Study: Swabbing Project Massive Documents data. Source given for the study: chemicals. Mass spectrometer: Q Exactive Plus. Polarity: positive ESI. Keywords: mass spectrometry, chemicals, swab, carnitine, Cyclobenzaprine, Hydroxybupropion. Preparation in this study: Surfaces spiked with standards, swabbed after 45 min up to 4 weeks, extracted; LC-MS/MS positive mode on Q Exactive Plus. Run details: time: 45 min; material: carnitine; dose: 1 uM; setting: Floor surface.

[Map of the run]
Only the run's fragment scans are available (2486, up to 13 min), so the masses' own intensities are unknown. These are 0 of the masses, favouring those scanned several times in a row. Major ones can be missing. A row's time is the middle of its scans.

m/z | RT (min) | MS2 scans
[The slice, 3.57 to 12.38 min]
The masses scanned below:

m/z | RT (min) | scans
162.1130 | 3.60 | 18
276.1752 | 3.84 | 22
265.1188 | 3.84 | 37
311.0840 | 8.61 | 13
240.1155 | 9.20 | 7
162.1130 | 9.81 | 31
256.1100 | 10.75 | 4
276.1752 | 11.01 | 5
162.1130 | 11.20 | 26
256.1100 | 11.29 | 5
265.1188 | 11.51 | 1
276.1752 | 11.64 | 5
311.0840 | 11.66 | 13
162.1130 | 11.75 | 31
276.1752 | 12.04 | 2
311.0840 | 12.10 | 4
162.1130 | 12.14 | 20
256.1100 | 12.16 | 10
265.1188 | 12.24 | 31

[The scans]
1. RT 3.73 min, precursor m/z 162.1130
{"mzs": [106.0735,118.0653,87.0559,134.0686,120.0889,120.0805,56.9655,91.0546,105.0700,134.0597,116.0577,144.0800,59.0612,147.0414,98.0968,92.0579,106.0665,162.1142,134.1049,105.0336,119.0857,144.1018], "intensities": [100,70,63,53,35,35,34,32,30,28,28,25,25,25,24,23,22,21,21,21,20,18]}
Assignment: Composition C7H16NO3+; not identified further. This scan alone may not settle the call.

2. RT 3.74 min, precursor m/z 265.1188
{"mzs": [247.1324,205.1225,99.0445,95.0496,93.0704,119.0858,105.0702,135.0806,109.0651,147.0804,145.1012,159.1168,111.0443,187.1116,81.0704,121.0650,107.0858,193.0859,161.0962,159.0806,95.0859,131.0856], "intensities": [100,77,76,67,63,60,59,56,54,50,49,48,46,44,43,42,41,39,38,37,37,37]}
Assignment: Composition C13H17N2O4+; not identified further. Class: Carboxylic acids and derivatives. This scan alone may not settle the call.
Peak assignments: 81.0704 = C6H9+ (loss of C7H8N2O4); 93.0704 = C7H9+ (loss of C6H8N2O4); 95.0496 = C6H7O+ (loss of C7H10N2O3); 95.0859 = C7H11+ (loss of C6H6N2O4); 99.0445 = C5H7O2+ (loss of C8H10N2O2); 105.0702 = C8H9+ (loss of C5H8N2O4); 107.0858 = C8H11+ (loss of C5H6N2O4); 109.0651 = C7H9O+ (loss of C6H8N2O3); 111.0443 = C6H7O2+ (loss of C7H10N2O2); 119.0858 = C9H11+ (loss of C4H6N2O4); 121.0650 = C8H9O+ (loss of C5H8N2O3); 131.0856 = C10H11+ (loss of C3H6N2O4); 135.0806 = C9H11O+ (loss of C4H6N2O3); 145.1012 = C11H13+ (loss of C2H4N2O4); 147.0804 = C10H11O+ (loss of C3H6N2O3); 159.0806 = C11H11O+ (loss of C2H6N2O3); 159.1168 = C12H15+ (loss of CH2N2O4); 161.0962 = C11H13O+ (loss of C2H4N2O3); 193.0859 = C11H13O3+ (loss of C2H4N2O)

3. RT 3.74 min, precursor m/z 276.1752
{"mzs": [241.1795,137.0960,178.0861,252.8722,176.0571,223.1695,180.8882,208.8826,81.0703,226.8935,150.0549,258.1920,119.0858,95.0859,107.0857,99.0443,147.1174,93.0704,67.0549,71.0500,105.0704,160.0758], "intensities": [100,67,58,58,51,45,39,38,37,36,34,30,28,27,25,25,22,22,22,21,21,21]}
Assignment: Best ion formula, uncertain: C20H22N+. This spectrum alone may not be enough to confirm it. Much of the strong signal is not assigned to this ion.

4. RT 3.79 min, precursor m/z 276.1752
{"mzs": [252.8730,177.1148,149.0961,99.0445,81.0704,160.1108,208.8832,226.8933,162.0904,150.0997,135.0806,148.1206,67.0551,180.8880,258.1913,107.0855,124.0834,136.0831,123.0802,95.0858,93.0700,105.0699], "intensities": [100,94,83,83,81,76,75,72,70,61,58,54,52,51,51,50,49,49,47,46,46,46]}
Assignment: Best ion formula, uncertain: C20H22N+. This spectrum alone may not be enough to confirm it.

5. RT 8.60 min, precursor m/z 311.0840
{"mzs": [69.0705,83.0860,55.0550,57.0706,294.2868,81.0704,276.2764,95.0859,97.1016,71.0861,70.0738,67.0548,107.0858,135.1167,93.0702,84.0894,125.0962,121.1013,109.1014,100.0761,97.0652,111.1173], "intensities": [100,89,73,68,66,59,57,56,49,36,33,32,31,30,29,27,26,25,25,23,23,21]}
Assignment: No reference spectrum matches. No confident formula. Low-mass fragments fit 109.1014 C8H13+, 107.0858 C8H11+, 97.1016 C7H13+, 95.0859 C7H11+, 93.0702 C7H9+, 83.0860 C6H11+, 81.0704 C6H9+, 71.0861 C5H11+, 69.0705 C5H9+, 67.0548 C5H7+, 57.0706 C4H9+, 55.0550 C4H7+.

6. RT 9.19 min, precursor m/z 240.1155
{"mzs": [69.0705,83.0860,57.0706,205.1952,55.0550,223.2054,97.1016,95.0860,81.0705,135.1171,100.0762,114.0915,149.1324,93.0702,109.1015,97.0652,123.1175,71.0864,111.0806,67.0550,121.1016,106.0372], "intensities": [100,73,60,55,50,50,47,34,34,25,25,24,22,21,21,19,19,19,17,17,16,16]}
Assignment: Best ion formula, uncertain: C13H19ClNO+.
Peak assignments: 55.0550 = C4H7+ (loss of C9H12ClNO); 57.0706 = C4H9+ (loss of C9H10ClNO); 67.0550 = C5H7+ (loss of C8H12ClNO); 69.0705 = C5H9+ (loss of C8H10ClNO); 71.0864 = C5H11+ (loss of C8H8ClNO); 81.0705 = C6H9+ (loss of C7H10ClNO); 83.0860 = C6H11+ (loss of C7H8ClNO); 93.0702 = C7H9+ (loss of C6H10ClNO); 95.0860 = C7H11+ (loss of C6H8ClNO); 97.0652 = C6H9O+ (loss of C7H10ClN); 97.1016 = C7H13+ (loss of C6H6ClNO); 100.0762 = C5H10NO+ (loss of C8H9Cl); 109.1015 = C8H13+ (loss of C5H6ClNO); 111.0806 = C7H11O+ (loss of C6H8ClN); 114.0915 = C6H12NO+ (loss of C7H7Cl); 121.1016 = C9H13+ (loss of C4H6ClNO); 123.1175 = C9H15+ (loss of C4H4ClNO); 135.1171 = C10H15+ (loss of C3H4ClNO); 149.1324 = C11H17+ (loss of C2H2ClNO)

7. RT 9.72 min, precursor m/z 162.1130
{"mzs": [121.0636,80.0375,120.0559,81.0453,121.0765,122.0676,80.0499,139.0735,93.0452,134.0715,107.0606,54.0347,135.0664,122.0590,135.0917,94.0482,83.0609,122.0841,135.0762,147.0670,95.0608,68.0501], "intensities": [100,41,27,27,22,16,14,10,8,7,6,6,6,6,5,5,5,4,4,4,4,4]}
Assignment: Composition C7H16NO3+; not identified further. This scan alone may not settle the call. Much of the strong signal is not assigned to this ion.

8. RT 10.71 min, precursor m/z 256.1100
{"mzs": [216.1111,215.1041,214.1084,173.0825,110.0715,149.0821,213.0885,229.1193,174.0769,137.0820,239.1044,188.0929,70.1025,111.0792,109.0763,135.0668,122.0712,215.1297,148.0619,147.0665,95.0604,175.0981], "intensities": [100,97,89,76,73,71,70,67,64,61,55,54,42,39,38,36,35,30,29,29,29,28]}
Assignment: Probably not a sample metabolite as such: magnesium adduct ion, MgC18H16+.

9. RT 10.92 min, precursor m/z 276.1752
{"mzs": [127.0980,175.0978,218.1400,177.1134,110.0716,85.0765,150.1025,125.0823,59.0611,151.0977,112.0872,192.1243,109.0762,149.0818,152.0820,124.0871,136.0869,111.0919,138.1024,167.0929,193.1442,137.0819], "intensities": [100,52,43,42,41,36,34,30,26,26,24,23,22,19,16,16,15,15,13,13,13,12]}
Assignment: Composition C20H22N+; not identified further. This scan alone may not settle the call. Much of the strong signal is not assigned to this ion.

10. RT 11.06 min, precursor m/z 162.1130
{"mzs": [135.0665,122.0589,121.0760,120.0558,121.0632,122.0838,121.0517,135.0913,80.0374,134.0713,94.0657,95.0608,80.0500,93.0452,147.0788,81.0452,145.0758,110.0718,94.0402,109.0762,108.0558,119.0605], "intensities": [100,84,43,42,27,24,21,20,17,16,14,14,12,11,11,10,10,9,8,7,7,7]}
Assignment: Composition C7H16NO3+; not identified further. This scan alone may not settle the call.

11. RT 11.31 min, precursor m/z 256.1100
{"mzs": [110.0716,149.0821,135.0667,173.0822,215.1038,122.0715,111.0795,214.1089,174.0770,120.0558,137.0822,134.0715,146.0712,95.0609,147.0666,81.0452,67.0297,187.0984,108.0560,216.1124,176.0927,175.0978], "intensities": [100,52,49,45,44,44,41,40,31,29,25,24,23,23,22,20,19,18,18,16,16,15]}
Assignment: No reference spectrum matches. No confident formula. Low-mass fragments fit 95.0609 C5H7N2+, 81.0452 C4H5N2+, 67.0297 C3H3N2+.

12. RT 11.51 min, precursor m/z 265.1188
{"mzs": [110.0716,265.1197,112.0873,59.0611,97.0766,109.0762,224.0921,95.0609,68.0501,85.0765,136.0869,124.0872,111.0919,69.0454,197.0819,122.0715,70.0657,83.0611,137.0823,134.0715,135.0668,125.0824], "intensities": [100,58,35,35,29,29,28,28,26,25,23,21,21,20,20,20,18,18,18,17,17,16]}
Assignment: Ion C13H17N2O4+, likely [M+H]+ of C13H16N2O4; structure open. This scan alone may not settle the call.
Peak assignments: 59.0611 = C2H7N2+; 68.0501 = C4H6N+ (loss of C9H11NO4); 69.0454 = C3H5N2+ (loss of C10H12O4); 70.0657 = C4H8N+ (loss of C9H9NO4); 83.0611 = C4H7N2+ (loss of C9H10O4); 85.0765 = C4H9N2+ (loss of C9H8O4); 95.0609 = C5H7N2+ (loss of C8H10O4); 97.0766 = C5H9N2+ (loss of C8H8O4); 109.0762 = C6H9N2+ (loss of C7H8O4); 111.0919 = C6H11N2+ (loss of C7H6O4); 197.0819 = C10H13O4+ (loss of C3H4N2); 224.0921 = C11H14NO4+ (loss of C2H3N); 265.1197 = precursor

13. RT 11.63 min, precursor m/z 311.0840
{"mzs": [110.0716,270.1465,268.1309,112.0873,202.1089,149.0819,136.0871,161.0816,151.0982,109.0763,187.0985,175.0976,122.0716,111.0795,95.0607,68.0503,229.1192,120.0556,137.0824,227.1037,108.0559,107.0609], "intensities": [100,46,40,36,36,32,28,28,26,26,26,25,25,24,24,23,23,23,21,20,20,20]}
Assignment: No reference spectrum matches. No confident formula. Low-mass fragments fit 109.0763 C6H9N2+, 95.0607 C5H7N2+, 68.0503 C4H6N+.

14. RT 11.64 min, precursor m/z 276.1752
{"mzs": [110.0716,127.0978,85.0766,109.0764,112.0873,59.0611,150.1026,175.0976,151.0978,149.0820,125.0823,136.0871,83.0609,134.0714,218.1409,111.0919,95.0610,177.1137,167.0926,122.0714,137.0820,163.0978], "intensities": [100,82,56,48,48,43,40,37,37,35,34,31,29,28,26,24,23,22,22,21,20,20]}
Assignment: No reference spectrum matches. No confident formula. Low-mass fragments fit 111.0919 C6H11N2+, 85.0766 C4H9N2+, 83.0609 C4H7N2+, 59.0611 C2H7N2+.

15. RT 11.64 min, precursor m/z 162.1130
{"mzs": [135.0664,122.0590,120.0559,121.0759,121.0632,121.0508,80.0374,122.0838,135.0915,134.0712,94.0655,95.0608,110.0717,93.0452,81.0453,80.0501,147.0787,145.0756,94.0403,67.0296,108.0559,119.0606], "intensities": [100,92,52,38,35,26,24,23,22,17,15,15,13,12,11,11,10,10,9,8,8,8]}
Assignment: Best ion formula, uncertain: C7H16NO3+. This spectrum alone may not be enough to confirm it.

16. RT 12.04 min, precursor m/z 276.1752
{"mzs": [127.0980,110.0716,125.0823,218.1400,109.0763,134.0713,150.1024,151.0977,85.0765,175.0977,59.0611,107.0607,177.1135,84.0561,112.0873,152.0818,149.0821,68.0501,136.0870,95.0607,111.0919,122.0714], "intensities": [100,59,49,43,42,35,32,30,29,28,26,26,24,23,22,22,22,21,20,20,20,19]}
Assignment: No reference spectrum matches. No confident formula. Low-mass fragments fit 111.0919 C6H11N2+, 85.0765 C4H9N2+, 68.0501 C4H6N+, 59.0611 C2H7N2+.

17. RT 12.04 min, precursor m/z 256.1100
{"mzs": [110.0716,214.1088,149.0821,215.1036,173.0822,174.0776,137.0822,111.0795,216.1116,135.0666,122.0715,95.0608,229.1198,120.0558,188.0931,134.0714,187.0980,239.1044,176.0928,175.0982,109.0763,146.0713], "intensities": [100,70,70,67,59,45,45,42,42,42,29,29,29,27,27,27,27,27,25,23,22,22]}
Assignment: Probably not a sample metabolite as such: magnesium adduct ion, MgC18H16+.

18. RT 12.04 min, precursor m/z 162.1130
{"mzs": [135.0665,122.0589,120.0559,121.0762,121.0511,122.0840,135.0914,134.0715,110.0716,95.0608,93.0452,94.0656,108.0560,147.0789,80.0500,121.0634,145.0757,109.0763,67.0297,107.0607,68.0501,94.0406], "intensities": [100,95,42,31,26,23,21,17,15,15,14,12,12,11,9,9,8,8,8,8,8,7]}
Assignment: Composition C7H16NO3+; not identified further. This scan alone may not settle the call.

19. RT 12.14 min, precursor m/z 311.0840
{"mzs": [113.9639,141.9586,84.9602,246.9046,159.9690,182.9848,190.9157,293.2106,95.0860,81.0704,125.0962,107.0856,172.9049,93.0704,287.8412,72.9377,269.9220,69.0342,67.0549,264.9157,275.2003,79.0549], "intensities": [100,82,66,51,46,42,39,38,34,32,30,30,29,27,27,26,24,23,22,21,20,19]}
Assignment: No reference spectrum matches. No confident formula. Low-mass fragments fit 107.0856 C8H11+, 95.0860 C7H11+, 93.0704 C7H9+, 81.0704 C6H9+, 79.0549 C6H7+, 69.0342 C4H5O+, 67.0549 C5H7+.

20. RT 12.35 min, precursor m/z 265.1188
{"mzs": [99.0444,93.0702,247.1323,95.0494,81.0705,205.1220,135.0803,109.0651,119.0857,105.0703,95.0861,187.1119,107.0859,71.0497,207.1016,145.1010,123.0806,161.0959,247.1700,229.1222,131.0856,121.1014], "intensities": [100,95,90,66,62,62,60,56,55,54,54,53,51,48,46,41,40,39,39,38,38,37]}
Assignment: Best ion formula, uncertain: C13H17N2O4+. This scan alone may not settle the call.
Peak assignments: 71.0497 = C4H7O+ (loss of C9H10N2O3); 81.0705 = C6H9+ (loss of C7H8N2O4); 93.0702 = C7H9+ (loss of C6H8N2O4); 95.0494 = C6H7O+ (loss of C7H10N2O3); 95.0861 = C7H11+ (loss of C6H6N2O4); 99.0444 = C5H7O2+ (loss of C8H10N2O2); 105.0703 = C8H9+ (loss of C5H8N2O4); 107.0859 = C8H11+ (loss of C5H6N2O4); 109.0651 = C7H9O+ (loss of C6H8N2O3); 119.0857 = C9H11+ (loss of C4H6N2O4); 121.1014 = C9H13+ (loss of C4H4N2O4); 123.0806 = C8H11O+ (loss of C5H6N2O3); 131.0856 = C10H11+ (loss of C3H6N2O4); 135.0803 = C9H11O+ (loss of C4H6N2O3); 145.1010 = C11H13+ (loss of C2H4N2O4); 161.0959 = C11H13O+ (loss of C2H4N2O3); 207.1016 = C12H15O3+ (loss of CH2N2O)
Structure candidates for C13H16N2O4 [M+H]+, most likely first: Phenylacetylglutamine, NC(=O)CCC(NC(=O)Cc1ccccc1)C(=O)O: 17%; other: 83%

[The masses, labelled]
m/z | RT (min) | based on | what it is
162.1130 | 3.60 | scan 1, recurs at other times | probably C7H16NO3+ (perhaps background, or a peak's tail)
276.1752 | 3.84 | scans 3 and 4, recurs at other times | tentatively C20H22N+ (the spectrum may be mixed) (perhaps background, or a peak's tail)
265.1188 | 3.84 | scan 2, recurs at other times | probably C13H17N2O4+ (perhaps background, or a peak's tail)
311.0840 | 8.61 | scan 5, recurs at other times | unknown (perhaps background, or a peak's tail)
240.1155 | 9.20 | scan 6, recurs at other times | tentatively C13H19ClNO+ (perhaps background, or a peak's tail)
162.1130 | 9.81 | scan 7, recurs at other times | probably C7H16NO3+ (the spectrum may be mixed) (perhaps background, or a peak's tail)
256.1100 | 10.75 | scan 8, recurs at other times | probably a magnesium adduct ion (perhaps background, or a peak's tail)
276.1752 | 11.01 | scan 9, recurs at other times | probably C20H22N+ (the spectrum may be mixed) (perhaps background, or a peak's tail)
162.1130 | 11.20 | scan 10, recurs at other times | probably C7H16NO3+ (perhaps background, or a peak's tail)
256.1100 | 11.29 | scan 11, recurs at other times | unknown (perhaps background, or a peak's tail)
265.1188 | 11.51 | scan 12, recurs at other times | probably C13H16N2O4 [M+H]+ (perhaps background, or a peak's tail)
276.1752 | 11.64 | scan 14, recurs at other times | unknown (perhaps background, or a peak's tail)
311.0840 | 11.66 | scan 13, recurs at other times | unknown (perhaps background, or a peak's tail)
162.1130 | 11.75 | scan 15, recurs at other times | tentatively C7H16NO3+ (perhaps background, or a peak's tail)
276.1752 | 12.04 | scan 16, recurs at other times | unknown (perhaps background, or a peak's tail)
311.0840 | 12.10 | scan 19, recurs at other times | unknown (perhaps background, or a peak's tail)
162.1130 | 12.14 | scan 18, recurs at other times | probably C7H16NO3+ (perhaps background, or a peak's tail)
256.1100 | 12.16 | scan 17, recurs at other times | probably a magnesium adduct ion (perhaps background, or a peak's tail)
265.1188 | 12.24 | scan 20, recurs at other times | tentatively C13H17N2O4+ (perhaps background, or a peak's tail)